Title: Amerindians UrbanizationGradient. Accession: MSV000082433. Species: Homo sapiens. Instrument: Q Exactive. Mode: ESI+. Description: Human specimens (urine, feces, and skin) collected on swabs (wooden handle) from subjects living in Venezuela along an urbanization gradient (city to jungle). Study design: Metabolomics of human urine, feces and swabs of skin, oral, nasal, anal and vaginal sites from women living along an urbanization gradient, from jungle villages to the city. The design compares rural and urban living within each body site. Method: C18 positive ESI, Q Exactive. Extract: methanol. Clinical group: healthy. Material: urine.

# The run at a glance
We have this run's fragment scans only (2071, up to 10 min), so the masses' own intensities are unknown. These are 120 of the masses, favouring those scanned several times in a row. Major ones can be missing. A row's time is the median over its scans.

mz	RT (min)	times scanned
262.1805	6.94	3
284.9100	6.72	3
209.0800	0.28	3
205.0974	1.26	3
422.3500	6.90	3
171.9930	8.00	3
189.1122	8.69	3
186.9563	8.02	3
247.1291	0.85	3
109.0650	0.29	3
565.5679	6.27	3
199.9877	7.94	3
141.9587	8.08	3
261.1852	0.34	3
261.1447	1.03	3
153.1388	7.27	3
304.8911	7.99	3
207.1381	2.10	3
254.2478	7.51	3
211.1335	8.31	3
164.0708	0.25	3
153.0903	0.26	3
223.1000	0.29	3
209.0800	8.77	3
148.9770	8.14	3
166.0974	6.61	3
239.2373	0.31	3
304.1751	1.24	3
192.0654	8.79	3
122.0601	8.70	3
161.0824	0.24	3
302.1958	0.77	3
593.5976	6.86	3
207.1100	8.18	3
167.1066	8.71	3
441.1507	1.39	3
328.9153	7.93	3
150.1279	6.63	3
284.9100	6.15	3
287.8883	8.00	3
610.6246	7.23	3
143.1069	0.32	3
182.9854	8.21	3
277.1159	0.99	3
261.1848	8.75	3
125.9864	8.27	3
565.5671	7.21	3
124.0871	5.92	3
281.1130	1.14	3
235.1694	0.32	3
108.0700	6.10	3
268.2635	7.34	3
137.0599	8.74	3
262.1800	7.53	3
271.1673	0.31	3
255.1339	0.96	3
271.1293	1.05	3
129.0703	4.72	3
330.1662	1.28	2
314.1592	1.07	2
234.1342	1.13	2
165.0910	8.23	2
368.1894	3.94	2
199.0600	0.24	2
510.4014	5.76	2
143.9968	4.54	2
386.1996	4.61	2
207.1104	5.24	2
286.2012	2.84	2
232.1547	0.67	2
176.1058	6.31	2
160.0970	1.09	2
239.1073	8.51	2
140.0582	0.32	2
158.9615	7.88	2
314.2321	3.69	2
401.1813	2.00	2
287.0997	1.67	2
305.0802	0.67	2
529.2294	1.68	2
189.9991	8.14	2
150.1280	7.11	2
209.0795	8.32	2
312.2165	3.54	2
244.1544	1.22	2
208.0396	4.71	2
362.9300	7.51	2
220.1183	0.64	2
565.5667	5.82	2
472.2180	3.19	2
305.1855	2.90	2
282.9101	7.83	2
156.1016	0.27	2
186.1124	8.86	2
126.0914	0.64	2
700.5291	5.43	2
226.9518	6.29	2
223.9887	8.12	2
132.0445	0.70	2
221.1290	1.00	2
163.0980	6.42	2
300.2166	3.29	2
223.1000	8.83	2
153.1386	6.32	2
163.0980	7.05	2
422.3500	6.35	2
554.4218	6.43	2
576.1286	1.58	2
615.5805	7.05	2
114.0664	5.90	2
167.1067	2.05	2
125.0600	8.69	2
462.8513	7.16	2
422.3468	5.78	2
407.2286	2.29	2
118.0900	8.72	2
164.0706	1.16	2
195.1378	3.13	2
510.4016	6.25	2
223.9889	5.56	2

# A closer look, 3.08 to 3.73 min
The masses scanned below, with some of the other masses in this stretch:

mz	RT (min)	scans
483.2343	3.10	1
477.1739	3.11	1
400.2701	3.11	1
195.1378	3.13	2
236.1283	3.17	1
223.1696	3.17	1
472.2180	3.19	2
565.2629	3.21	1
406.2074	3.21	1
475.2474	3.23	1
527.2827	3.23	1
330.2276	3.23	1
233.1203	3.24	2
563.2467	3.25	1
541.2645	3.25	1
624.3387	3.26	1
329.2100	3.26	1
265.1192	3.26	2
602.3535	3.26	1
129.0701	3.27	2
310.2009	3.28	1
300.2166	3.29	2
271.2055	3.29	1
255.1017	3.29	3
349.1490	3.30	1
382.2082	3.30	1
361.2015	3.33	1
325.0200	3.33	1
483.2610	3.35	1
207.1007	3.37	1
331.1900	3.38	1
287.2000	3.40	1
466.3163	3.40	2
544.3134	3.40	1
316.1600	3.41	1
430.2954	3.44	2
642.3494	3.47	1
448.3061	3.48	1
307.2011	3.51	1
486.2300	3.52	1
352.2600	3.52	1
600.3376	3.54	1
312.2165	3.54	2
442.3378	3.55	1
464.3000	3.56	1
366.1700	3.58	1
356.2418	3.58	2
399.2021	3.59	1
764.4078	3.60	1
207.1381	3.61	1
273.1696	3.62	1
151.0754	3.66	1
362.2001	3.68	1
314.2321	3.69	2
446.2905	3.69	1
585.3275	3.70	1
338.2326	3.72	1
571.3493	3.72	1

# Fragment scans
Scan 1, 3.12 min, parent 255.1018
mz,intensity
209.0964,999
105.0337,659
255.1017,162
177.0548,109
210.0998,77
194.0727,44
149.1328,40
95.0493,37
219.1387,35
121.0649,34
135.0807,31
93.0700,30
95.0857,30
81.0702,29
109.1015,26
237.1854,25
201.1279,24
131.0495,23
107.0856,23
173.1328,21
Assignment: Tentative: Ketoprofen (C16H14O3, [M+H]+), CC(C(=O)O)c1cccc(C(=O)c2ccccc2)c1, or a close isomer.
Fragment ions: 105.0337 = C7H5O+; 131.0495 = C9H7O+; 177.0548 = C10H9O3+ loss of C6H6; 209.0964 = C15H13O+ loss of CH2O2; 255.1017 = C16H15O3+ (precursor)

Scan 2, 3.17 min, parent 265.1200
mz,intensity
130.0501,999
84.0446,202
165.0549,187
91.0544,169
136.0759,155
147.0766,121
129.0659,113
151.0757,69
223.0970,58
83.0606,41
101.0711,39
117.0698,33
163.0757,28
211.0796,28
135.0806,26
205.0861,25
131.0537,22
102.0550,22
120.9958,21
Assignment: [M+H]+ of Phenylacetylglutamine (C13H16N2O4); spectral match. O=C(N)CCC(NC(=O)Cc1ccccc1)C(=O)O.
Fragment ions: 83.0606 = C4H7N2+; 84.0446 = C4H6NO+; 91.0544 = C7H7+ benzyl/tropylium; 101.0711 = C4H9N2O+; 102.0550 = C4H8NO2+; 129.0659 = C5H9N2O2+; 130.0501 = C5H8NO3+ (*C(CCC(N)=O)C(=O)O); 136.0759 = C8H10NO+ (*NC(=O)Cc1ccccc1); 147.0766 = C5H11N2O3+ (*NC(CCC(N)=O)C(=O)O)

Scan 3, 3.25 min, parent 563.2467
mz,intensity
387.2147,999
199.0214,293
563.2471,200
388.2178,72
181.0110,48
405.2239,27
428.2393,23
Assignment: Likely formula C27H40O11 ([M+Na]+, ion C27H40NaO11+). Estimated probability 0.98.
Fragment ions: 181.0110 = C6H6NaO5+; 199.0214 = C6H8NaO6+; 387.2147 = C21H32NaO5+; 563.2471 = C27H40NaO11+ (precursor)
Possible structures for C27H40O11 [M+Na]+ (probability): Tetrahydroaldosterone-3-glucuronide, CC12CCC(OC3OC(C(=O)O)C(O)C(O)C3O)CC1CCC1C2C2CC3(C(O)O2)C(C(=O)CO)CCC13, p=0.17; CC12CCC(O)CC1CCC1C2C(=O)CC2(C)C1CCC2(O)C(=O)COC1OC(C(=O)O)C(O)C(O)C1O, p=0.12; not listed, p=0.71

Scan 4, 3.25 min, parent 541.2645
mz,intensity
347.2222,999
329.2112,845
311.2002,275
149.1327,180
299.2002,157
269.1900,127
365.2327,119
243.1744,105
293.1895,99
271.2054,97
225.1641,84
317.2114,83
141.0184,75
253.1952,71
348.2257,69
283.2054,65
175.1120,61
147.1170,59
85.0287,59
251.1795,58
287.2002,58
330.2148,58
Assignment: Elutes with scan 3, and the two masses fit one molecule, C27H40O11, as [M+Na]+ there and [M+H]+ here. [M+H]+ of C27H40O11; a weak lead is CC12CCC(OC3OC(C(=O)O)C(O)C(O)C3O)CC1CCC1C2C(=O)CC2(C)C1CCC2(O)C(=O)CO or something close to it. Estimated probability 0.52.
Fragment ions: 85.0287 = C4H5O2+; 141.0184 = C6H5O4+; 147.1170 = C11H15+; 149.1327 = C11H17+; 175.1120 = C12H15O+; 225.1641 = C17H21+; 243.1744 = C17H23O+; 251.1795 = C19H23+; 253.1952 = C19H25+; 269.1900 = C19H25O+; 271.2054 = C19H27O+; 283.2054 = C20H27O+; 287.2002 = C19H27O2+; 293.1895 = C21H25O+; 299.2002 = C20H27O2+; 311.2002 = C21H27O2+; 317.2114 = C20H29O3+; 329.2112 = C21H29O3+; 347.2222 = C21H31O4+; 365.2327 = C21H33O5+
Possible structures for C27H40O11 [M+H]+ (probability): CC12CCC(OC3OC(C(=O)O)C(O)C(O)C3O)CC1CCC1C2C(=O)CC2(C)C1CCC2(O)C(=O)CO, p=0.33; CC12CCC(O)CC1CCC1C2C(=O)CC2(C)C1CCC2(O)C(=O)COC1OC(C(=O)O)C(O)C(O)C1O, p=0.23; not listed, p=0.44

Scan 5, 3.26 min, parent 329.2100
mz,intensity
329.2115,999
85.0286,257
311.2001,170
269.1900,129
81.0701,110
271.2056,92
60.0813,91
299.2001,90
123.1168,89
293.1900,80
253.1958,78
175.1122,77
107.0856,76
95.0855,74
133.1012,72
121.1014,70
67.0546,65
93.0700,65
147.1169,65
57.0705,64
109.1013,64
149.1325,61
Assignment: Ion formula C21H29O3+; adduct and structure open. Estimated probability 1.00.
Fragment ions: 57.0705 = C4H9+; 67.0546 = C5H7+; 81.0701 = C6H9+; 85.0286 = C4H5O2+; 93.0700 = C7H9+; 95.0855 = C7H11+; 107.0856 = C8H11+; 109.1013 = C8H13+; 121.1014 = C9H13+; 123.1168 = C9H15+; 133.1012 = C10H13+; 147.1169 = C11H15+; 149.1325 = C11H17+; 175.1122 = C12H15O+; 253.1958 = C19H25+ loss of C2H4O3; 269.1900 = C19H25O+ loss of C2H4O2; 271.2056 = C19H27O+ loss of C2H2O2; 293.1900 = C21H25O+ loss of 2 H2O; 299.2001 = C20H27O2+ loss of CH2O; 311.2001 = C21H27O2+ loss of H2O; 329.2115 = C21H29O3+ (precursor)
Possible structures (probability): CC12CCCC=C1CCC1C2C(=O)CC2(C)C1CCC2(O)C(=O)CO as [M+H-H2O]+, p=0.07; Tetrahydrocortisone, CC12CCC(O)CC1CCC1C2C(=O)CC2(C)C1CCC2(O)C(=O)CO as [M+H-2H2O]+, p=0.05; not listed, p=0.88

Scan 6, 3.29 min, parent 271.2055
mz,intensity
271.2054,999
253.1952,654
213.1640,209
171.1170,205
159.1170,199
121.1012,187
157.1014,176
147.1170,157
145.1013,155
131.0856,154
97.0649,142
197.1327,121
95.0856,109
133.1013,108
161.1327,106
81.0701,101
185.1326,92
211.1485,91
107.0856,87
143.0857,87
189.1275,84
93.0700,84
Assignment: Ion formula C19H27O+; adduct and structure open. Estimated probability 1.00. Class: Steroids and steroid derivatives.
Fragment ions: 81.0701 = C6H9+; 93.0700 = C7H9+; 95.0856 = C7H11+; 97.0649 = C6H9O+; 107.0856 = C8H11+; 121.1012 = C9H13+; 131.0856 = C10H11+; 133.1013 = C10H13+; 143.0857 = C11H11+; 145.1013 = C11H13+; 147.1170 = C11H15+; 157.1014 = C12H13+; 159.1170 = C12H15+; 161.1327 = C12H17+; 171.1170 = C13H15+; 185.1326 = C14H17+ loss of C5H10O; 189.1275 = C13H17O+ loss of C6H10; 197.1327 = C15H17+ loss of C4H10O; 211.1485 = C16H19+ loss of C3H8O; 213.1640 = C16H21+ loss of C3H6O; 253.1952 = C19H25+ loss of H2O; 271.2054 = C19H27O+ (precursor)

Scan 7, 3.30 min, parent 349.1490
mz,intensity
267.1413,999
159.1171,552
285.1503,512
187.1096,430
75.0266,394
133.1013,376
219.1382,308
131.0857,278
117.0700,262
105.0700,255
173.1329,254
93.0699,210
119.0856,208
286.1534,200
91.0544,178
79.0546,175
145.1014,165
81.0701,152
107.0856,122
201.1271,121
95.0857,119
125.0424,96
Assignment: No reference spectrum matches. No confident formula. By mass alone: 173.1329 C13H17+, 159.1171 C12H15+, 145.1014 C11H13+, 133.1013 C10H13+, 131.0857 C10H11+, 119.0856 C9H11+, 117.0700 C9H9+, 107.0856 C8H11+, 105.0700 C8H9+, 95.0857 C7H11+, 93.0699 C7H9+, 91.0544 C7H7+, 81.0701 C6H9+, 79.0546 C6H7+.

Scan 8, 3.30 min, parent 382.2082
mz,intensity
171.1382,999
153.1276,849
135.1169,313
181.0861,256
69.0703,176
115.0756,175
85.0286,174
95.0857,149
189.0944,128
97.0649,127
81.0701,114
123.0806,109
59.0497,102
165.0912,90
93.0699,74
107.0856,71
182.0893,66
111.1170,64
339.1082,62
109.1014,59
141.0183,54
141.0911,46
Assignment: Likely formula C16H28O9 ([M+NH4]+, ion C16H32NO9+). Estimated probability 0.95.
Fragment ions: 59.0497 = C3H7O+; 69.0703 = C5H9+; 81.0701 = C6H9+; 85.0286 = C4H5O2+; 93.0699 = C7H9+; 95.0857 = C7H11+; 97.0649 = C6H9O+; 107.0856 = C8H11+; 109.1014 = C8H13+; 111.1170 = C8H15+; 115.0756 = C6H11O2+; 123.0806 = C8H11O+; 135.1169 = C10H15+; 141.0183 = C6H5O4+; 141.0911 = C8H13O2+; 153.1276 = C10H17O+; 165.0912 = C10H13O2+; 171.1382 = C10H19O2+; 181.0861 = C10H13O3+

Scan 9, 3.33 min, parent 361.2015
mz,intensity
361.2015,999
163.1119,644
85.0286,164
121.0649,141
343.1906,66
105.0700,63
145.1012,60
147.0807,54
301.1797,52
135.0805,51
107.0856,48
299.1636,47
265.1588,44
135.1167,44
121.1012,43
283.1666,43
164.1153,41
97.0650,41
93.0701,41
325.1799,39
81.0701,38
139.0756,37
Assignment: [M+H]+, C21H28O5, CC12CCC(=O)C=C1CCC1C2C(=O)CC2(C)C1CCC2(O)C(=O)CO, Cortisone [level 2].
Fragment ions: 81.0701 = C6H9+; 93.0701 = C7H9+; 97.0650 = C6H9O+; 105.0700 = C8H9+; 107.0856 = C8H11+; 121.0649 = C8H9O+; 121.1012 = C9H13+; 135.0805 = C9H11O+; 135.1167 = C10H15+; 139.0756 = C8H11O2+; 145.1012 = C11H13+; 147.0807 = C10H11O+; 163.1119 = C11H15O+; 265.1588 = C19H21O+; 299.1636 = C19H23O3+ loss of C2H6O2; 301.1797 = C19H25O3+ (*C1(O)CCC2C3CCC4=CC(=O)CCC4(C)C3C(=O)CC21C); 325.1799 = C21H25O3+ loss of 2 H2O; 343.1906 = C21H27O4+ loss of H2O; 361.2015 = C21H29O5+ (precursor)

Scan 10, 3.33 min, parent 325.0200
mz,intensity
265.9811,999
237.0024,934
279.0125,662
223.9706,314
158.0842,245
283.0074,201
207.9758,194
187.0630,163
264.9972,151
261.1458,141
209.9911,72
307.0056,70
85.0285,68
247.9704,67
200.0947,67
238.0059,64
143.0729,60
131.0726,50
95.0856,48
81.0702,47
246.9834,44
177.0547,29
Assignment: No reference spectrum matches. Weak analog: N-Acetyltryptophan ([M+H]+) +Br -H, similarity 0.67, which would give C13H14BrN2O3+. No confident formula. By mass alone: 85.0285 C4H5O2+.

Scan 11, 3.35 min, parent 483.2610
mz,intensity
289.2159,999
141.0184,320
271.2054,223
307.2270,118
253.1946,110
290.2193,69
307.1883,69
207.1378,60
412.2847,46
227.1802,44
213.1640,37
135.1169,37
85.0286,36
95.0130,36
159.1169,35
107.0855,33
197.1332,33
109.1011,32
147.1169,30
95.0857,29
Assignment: Best ion formula, uncertain: C25H39O9+. Estimated probability 0.57.
Fragment ions: 141.0184 = C6H5O4+; 207.1378 = C13H19O2+; 227.1802 = C17H23+; 253.1946 = C19H25+; 271.2054 = C19H27O+; 289.2159 = C19H29O2+; 307.2270 = C19H31O3+
Possible structures for C25H38O9 [M+H]+ (probability): 11-beta-hydroxyandrosterone-3-glucuronide, CC12CC(O)C3C(CCC4CC(OC5OC(C(=O)O)C(O)C(O)C5O)CCC43C)C1CCC2=O, p=0.40; not listed, p=0.60

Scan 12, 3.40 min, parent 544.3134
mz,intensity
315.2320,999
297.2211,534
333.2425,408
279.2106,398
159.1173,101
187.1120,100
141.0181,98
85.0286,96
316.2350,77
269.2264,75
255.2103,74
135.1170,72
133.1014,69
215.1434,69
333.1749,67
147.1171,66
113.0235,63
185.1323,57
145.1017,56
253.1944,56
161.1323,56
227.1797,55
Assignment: Likely formula C27H42O10 ([M+NH4]+, ion C27H46NO10+). Estimated probability 0.93. Class: Steroids and steroid derivatives.
Fragment ions: 85.0286 = C4H5O2+; 113.0235 = C5H5O3+; 133.1014 = C10H13+; 135.1170 = C10H15+; 141.0181 = C6H5O4+; 145.1017 = C11H13+; 147.1171 = C11H15+; 159.1173 = C12H15+; 161.1323 = C12H17+; 185.1323 = C14H17+; 187.1120 = C13H15O+; 215.1434 = C15H19O+; 227.1797 = C17H23+; 253.1944 = C19H25+; 255.2103 = C19H27+; 269.2264 = C20H29+; 279.2106 = C21H27+; 297.2211 = C21H29O+; 315.2320 = C21H31O2+; 333.2425 = C21H33O3+

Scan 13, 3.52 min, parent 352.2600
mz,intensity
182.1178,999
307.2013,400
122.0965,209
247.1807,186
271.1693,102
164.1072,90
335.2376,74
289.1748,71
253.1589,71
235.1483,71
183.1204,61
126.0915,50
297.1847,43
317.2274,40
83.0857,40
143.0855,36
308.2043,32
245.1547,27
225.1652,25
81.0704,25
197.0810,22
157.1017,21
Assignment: Best ion formula, uncertain: C19H34N3O3+. Estimated probability 0.82.
Fragment ions: 122.0965 = C8H12N+; 126.0915 = C7H12NO+; 164.1072 = C10H14NO+; 182.1178 = C10H16NO2+; 247.1807 = C15H23N2O+; 307.2013 = C17H27N2O3+ loss of C2H7N

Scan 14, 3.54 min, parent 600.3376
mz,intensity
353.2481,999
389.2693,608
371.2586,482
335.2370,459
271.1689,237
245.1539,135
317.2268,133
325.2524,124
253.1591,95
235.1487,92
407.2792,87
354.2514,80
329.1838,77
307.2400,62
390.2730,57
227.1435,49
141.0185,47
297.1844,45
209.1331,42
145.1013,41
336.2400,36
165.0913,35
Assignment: Likely formula C30H46O11 ([M+NH4]+, ion C30H50NO11+). Estimated probability 0.95.
Fragment ions: 141.0185 = C6H5O4+; 145.1013 = C11H13+; 209.1331 = C16H17+; 227.1435 = C16H19O+; 235.1487 = C18H19+; 245.1539 = C16H21O2+; 253.1591 = C18H21O+; 271.1689 = C18H23O2+; 297.1844 = C20H25O2+; 317.2268 = C24H29+; 325.2524 = C23H33O+; 371.2586 = C24H35O3+; 389.2693 = C24H37O4+; 407.2792 = C24H39O5+

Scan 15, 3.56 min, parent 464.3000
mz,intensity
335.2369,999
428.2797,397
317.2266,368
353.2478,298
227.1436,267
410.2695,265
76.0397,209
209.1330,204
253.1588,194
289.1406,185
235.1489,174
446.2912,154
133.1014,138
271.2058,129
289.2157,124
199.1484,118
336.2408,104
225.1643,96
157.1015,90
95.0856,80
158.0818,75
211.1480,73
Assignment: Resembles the [M+H]+ spectrum of glycocholic acid (CC(CCC(=O)NCC(=O)O)C1CCC2C3C(O)CC4CC(O)CCC4(C)C3CC(O)C12C, m/z 466.3163); the precursor differs by -H2. 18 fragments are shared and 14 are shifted. So [M+H]+ of C26H41NO6. The link is tentative.
Fragment ions: 76.0397 = C2H6NO2+; 133.1014 = C10H13+; 157.1015 = C12H13+; 158.0818 = C7H12NO3+; 199.1484 = C15H19+; 209.1330 = C16H17+; 211.1480 = C16H19+; 225.1643 = C17H21+; 227.1436 = C16H19O+; 235.1489 = C18H19+; 253.1588 = C18H21O+; 317.2266 = C24H29+; 335.2369 = C24H31O+; 353.2478 = C24H33O2+; 410.2695 = C26H36NO3+ loss of 3 H2O; 428.2797 = C26H38NO4+ loss of 2 H2O; 446.2912 = C26H40NO5+ loss of H2O

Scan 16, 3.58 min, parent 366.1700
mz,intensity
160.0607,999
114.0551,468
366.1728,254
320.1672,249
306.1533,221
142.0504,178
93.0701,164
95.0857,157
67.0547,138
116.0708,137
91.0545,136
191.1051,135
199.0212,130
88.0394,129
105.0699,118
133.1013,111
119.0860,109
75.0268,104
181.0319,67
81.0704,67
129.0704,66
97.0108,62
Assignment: Best ion formula, uncertain: C17H29NNaO4S+. Another ion of the same compound would help confirm this. Estimated probability 0.81.
Fragment ions: 67.0547 = C5H7+; 75.0268 = C3H7S+; 81.0704 = C6H9+; 88.0394 = C3H6NO2+; 91.0545 = C7H7+; 93.0701 = C7H9+; 95.0857 = C7H11+; 97.0108 = C5H5S+; 105.0699 = C8H9+; 114.0551 = C5H8NO2+; 116.0708 = C5H10NO2+; 119.0860 = C9H11+; 129.0704 = C10H9+; 133.1013 = C10H13+; 142.0504 = C6H8NO3+; 160.0607 = C6H10NO4+; 181.0319 = C9H9O2S+; 191.1051 = C10H16NaO2+; 306.1533 = C17H24NO2S+; 320.1672 = C16H27NNaO2S+ loss of CH2O2; 366.1728 = C17H29NNaO4S+ (precursor)

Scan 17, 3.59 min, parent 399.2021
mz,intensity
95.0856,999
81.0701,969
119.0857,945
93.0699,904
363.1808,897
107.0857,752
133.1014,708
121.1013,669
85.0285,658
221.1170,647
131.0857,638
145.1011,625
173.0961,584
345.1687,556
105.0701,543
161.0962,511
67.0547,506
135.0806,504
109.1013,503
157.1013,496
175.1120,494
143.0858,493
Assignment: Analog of Verrucarol (CC1=CC2OC3CC(O)C(C)(C2(CO)CC1)C31CO1); mass difference +132.0423, +C5H8O4. (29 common, 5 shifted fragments) That gives C20H30O8 ([M+H]+). The link is tentative.
Fragment ions: 67.0547 = C5H7+; 81.0701 = C6H9+; 93.0699 = C7H9+; 95.0856 = C7H11+; 105.0701 = C8H9+; 107.0857 = C8H11+; 109.1013 = C8H13+; 119.0857 = C9H11+; 121.1013 = C9H13+; 131.0857 = C10H11+; 133.1014 = C10H13+; 135.0806 = C9H11O+; 143.0858 = C11H11+; 145.1011 = C11H13+; 157.1013 = C12H13+; 161.0962 = C11H13O+; 173.0961 = C12H13O+; 175.1120 = C12H15O+; 345.1687 = C20H25O5+ loss of 3 H2O; 363.1808 = C20H27O6+ loss of 2 H2O

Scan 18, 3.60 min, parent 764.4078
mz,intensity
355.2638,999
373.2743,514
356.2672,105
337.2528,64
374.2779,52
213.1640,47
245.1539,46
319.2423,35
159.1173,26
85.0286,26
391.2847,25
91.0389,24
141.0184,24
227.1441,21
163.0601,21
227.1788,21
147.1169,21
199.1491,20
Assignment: Likely formula C36H58O16 ([M+NH4]+, ion C36H62NO16+). Estimated probability 0.97. Class: Steroids and steroid derivatives.
Fragment ions: 213.1640 = C16H21+; 245.1539 = C16H21O2+; 337.2528 = C24H33O+; 355.2638 = C24H35O2+; 373.2743 = C24H37O3+
Possible structures for C36H58O16 [M+NH4]+ (probability): CC(CCC(=O)O)C1CCC2C3C(O)CC4CC(OC5OC(C(=O)O)C(O)C(OC6OC(CO)C(O)C(O)C6O)C5O)CCC4(C)C3CC(O)C12C (in silico), p=0.06; CC(CCC(=O)O)C1CCC2C3C(O)CC4CC(OC5OC(C(=O)O)C(OC6OC(CO)C(O)C(O)C6O)C(O)C5O)CCC4(C)C3CC(O)C12C (in silico), p=0.05; not listed, p=0.89

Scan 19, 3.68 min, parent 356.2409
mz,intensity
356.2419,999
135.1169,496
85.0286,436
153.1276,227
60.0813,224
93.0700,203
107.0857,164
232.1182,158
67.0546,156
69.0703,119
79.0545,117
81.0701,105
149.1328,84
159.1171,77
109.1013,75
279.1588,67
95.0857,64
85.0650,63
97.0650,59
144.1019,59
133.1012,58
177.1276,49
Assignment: Likely formula C19H33NO5 ([M+H]+, ion C19H34NO5+). Estimated probability 0.93.
Fragment ions: 60.0813 = C3H10N+; 67.0546 = C5H7+; 69.0703 = C5H9+; 79.0545 = C6H7+; 81.0701 = C6H9+; 85.0286 = C4H5O2+; 85.0650 = C5H9O+; 93.0700 = C7H9+; 95.0857 = C7H11+; 97.0650 = C6H9O+; 107.0857 = C8H11+; 109.1013 = C8H13+; 133.1012 = C10H13+; 135.1169 = C10H15+; 144.1019 = C7H14NO2+; 149.1328 = C11H17+; 153.1276 = C10H17O+; 159.1171 = C12H15+; 177.1276 = C12H17O+; 232.1182 = C10H18NO5+; 279.1588 = C16H23O4+; 356.2419 = C19H34NO5+ (precursor)

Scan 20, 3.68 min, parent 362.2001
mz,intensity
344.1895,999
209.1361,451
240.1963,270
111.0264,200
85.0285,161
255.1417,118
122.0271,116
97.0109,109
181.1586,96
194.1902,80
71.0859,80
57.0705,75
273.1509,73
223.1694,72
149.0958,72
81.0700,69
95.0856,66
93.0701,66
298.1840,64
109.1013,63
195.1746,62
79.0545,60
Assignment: Likely formula C17H31NO5S ([M+H]+, ion C17H32NO5S+). Estimated probability 0.86.
Fragment ions: 57.0705 = C4H9+; 71.0859 = C5H11+; 79.0545 = C6H7+; 81.0700 = C6H9+; 85.0285 = C4H5O2+; 93.0701 = C7H9+; 95.0856 = C7H11+; 97.0109 = C5H5S+; 109.1013 = C8H13+; 111.0264 = C6H7S+; 122.0271 = C3H8NO2S+; 149.0958 = C10H13O+; 181.1586 = C12H21O+; 194.1902 = C13H24N+; 195.1746 = C13H23O+; 209.1361 = C13H21S+; 223.1694 = C14H23O2+; 240.1963 = C14H26NO2+; 255.1417 = C14H23O2S+; 273.1509 = C14H25O3S+ loss of C3H7NO2; 298.1840 = C16H28NO2S+ loss of CH2O2 + H2O; 344.1895 = C17H30NO4S+ loss of H2O

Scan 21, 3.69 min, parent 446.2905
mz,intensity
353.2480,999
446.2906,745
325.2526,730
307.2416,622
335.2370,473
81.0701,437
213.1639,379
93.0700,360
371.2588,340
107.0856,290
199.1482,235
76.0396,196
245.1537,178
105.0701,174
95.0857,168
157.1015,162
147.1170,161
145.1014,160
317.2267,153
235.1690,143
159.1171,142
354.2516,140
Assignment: Best ion formula, uncertain: C26H40NO5+. Estimated probability 0.50.
Fragment ions: 76.0396 = C2H6NO2+; 81.0701 = C6H9+; 93.0700 = C7H9+; 95.0857 = C7H11+; 105.0701 = C8H9+; 107.0856 = C8H11+; 145.1014 = C11H13+; 147.1170 = C11H15+; 157.1015 = C12H13+; 159.1171 = C12H15+; 199.1482 = C15H19+; 213.1639 = C16H21+; 235.1690 = C15H23O2+; 245.1537 = C16H21O2+; 307.2416 = C23H31+; 317.2267 = C24H29+; 325.2526 = C23H33O+; 335.2370 = C24H31O+; 353.2480 = C24H33O2+ loss of C2H7NO3; 371.2588 = C24H35O3+ loss of C2H5NO2; 446.2906 = C26H40NO5+ (precursor)

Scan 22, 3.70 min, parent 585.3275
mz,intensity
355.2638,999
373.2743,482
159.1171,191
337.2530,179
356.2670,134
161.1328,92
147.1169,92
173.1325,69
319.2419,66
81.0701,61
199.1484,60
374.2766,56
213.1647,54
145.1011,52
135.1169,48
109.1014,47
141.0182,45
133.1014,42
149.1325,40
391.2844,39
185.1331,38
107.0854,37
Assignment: Likely formula C30H48O11 ([M+H]+, ion C30H49O11+). Estimated probability 0.72. Class: Steroids and steroid derivatives.
Fragment ions: 81.0701 = C6H9+; 109.1014 = C8H13+; 133.1014 = C10H13+; 135.1169 = C10H15+; 141.0182 = C6H5O4+; 145.1011 = C11H13+; 147.1169 = C11H15+; 149.1325 = C11H17+; 159.1171 = C12H15+; 161.1328 = C12H17+; 173.1325 = C13H17+; 199.1484 = C15H19+; 213.1647 = C16H21+; 319.2419 = C24H31+; 355.2638 = C24H35O2+; 373.2743 = C24H37O3+
Possible structures for C30H48O11 [M+H]+ (probability): hyocholate 6-O-(beta-glucuronate), CC(CCC(=O)O)C1CCC2C3C(O)C(OC4OC(C(=O)O)C(O)C(O)C4O)C4CC(O)CCC4(C)C3CCC12C, p=0.08; CC(CCC(=O)O)C1CCC2C3C(OC4OC(C(=O)O)C(O)C(O)C4O)C(O)C4CC(O)CCC4(C)C3CCC12C, p=0.06; not listed, p=0.86

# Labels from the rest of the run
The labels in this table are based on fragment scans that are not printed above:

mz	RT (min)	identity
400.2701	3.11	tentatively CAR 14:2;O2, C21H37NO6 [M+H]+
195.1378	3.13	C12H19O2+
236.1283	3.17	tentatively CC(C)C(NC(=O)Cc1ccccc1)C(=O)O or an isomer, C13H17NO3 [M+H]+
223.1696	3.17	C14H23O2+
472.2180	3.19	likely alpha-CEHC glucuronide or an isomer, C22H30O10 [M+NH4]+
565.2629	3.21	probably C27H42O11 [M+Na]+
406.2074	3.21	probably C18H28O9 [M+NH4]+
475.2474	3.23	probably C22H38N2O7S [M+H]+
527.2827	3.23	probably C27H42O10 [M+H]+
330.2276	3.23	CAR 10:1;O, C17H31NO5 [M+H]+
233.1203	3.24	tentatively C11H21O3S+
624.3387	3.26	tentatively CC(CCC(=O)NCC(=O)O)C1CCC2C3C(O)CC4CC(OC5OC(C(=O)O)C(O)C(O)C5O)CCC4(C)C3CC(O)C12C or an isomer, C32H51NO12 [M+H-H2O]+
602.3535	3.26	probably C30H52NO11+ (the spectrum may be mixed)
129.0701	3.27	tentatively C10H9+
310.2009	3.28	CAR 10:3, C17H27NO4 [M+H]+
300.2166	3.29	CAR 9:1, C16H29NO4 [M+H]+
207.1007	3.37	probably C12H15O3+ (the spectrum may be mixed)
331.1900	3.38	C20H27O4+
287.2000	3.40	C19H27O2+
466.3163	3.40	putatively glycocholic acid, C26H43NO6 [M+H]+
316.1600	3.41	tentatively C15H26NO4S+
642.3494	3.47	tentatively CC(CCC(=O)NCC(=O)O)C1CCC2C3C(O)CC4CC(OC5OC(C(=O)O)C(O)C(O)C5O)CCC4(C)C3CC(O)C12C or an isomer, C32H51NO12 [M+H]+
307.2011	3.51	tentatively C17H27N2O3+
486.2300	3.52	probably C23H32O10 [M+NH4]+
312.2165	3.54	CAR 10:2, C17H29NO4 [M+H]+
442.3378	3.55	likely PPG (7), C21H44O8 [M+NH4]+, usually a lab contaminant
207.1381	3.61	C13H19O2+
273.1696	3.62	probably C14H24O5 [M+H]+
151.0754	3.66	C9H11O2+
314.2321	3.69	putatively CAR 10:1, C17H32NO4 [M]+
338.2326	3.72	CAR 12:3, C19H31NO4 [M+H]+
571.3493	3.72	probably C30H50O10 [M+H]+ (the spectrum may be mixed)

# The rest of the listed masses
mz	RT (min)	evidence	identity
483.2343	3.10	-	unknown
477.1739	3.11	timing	probably [M+Na]+ of the molecule that gives 472.2180 (likely alpha-CEHC glucuronide or an isomer)
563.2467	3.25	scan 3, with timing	probably [M+Na]+ of the molecule that gives 541.2645 (C27H40O11)
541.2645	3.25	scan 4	tentatively CC12CCC(OC3OC(C(=O)O)C(O)C(O)C3O)CC1CCC1C2C(=O)CC2(C)C1CCC2(O)C(=O)CO or an isomer, C27H40O11 [M+H]+
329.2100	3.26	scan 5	C21H29O3+
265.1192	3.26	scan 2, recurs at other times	putatively Phenylacetylglutamine, C13H16N2O4 [M+H]+ (perhaps background, or a peak's tail)
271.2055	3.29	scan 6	C19H27O+
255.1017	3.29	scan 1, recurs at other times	tentatively Ketoprofen or an isomer, C16H14O3 [M+H]+ (perhaps background, or a peak's tail)
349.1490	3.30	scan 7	unknown
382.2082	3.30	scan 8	probably C16H28O9 [M+NH4]+
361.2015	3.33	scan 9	putatively Cortisone, C21H28O5 [M+H]+
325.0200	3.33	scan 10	unknown
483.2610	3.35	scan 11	tentatively C25H39O9+
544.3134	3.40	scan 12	probably C27H42O10 [M+NH4]+
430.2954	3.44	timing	probably [M+H-2H2O]+ of the molecule that gives 466.3163 (putatively glycocholic acid)
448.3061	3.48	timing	probably [M+H-H2O]+ of the molecule that gives 466.3163 (putatively glycocholic acid)
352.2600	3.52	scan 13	tentatively C19H34N3O3+
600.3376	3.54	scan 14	probably C30H46O11 [M+NH4]+
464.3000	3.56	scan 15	probably C26H41NO6 [M+H]+
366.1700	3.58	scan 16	tentatively C17H29NNaO4S+
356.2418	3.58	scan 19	probably C19H33NO5 [M+H]+
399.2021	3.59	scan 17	probably C20H30O8 [M+H]+
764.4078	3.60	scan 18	probably C36H58O16 [M+NH4]+
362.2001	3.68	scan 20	probably C17H31NO5S [M+H]+
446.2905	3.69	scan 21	tentatively C26H40NO5+
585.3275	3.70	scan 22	probably C30H48O11 [M+H]+

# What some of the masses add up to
- At 3.19 min, 2 masses probably come from one molecule, likely alpha-CEHC glucuronide or an isomer (C22H30O10): 472.2180 [M+NH4]+ and 477.1739 [M+Na]+.
- At 3.25 min, 2 masses probably come from one molecule, tentatively CC12CCC(OC3OC(C(=O)O)C(O)C(O)C3O)CC1CCC1C2C(=O)CC2(C)C1CCC2(O)C(=O)CO or an isomer (C27H40O11): 541.2645 [M+H]+ and 563.2467 [M+Na]+.
- At 3.40 min, 3 masses probably come from one molecule, putatively glycocholic acid (C26H43NO6): 466.3163 [M+H]+, 448.3061 [M+H-H2O]+ and 430.2954 [M+H-2H2O]+.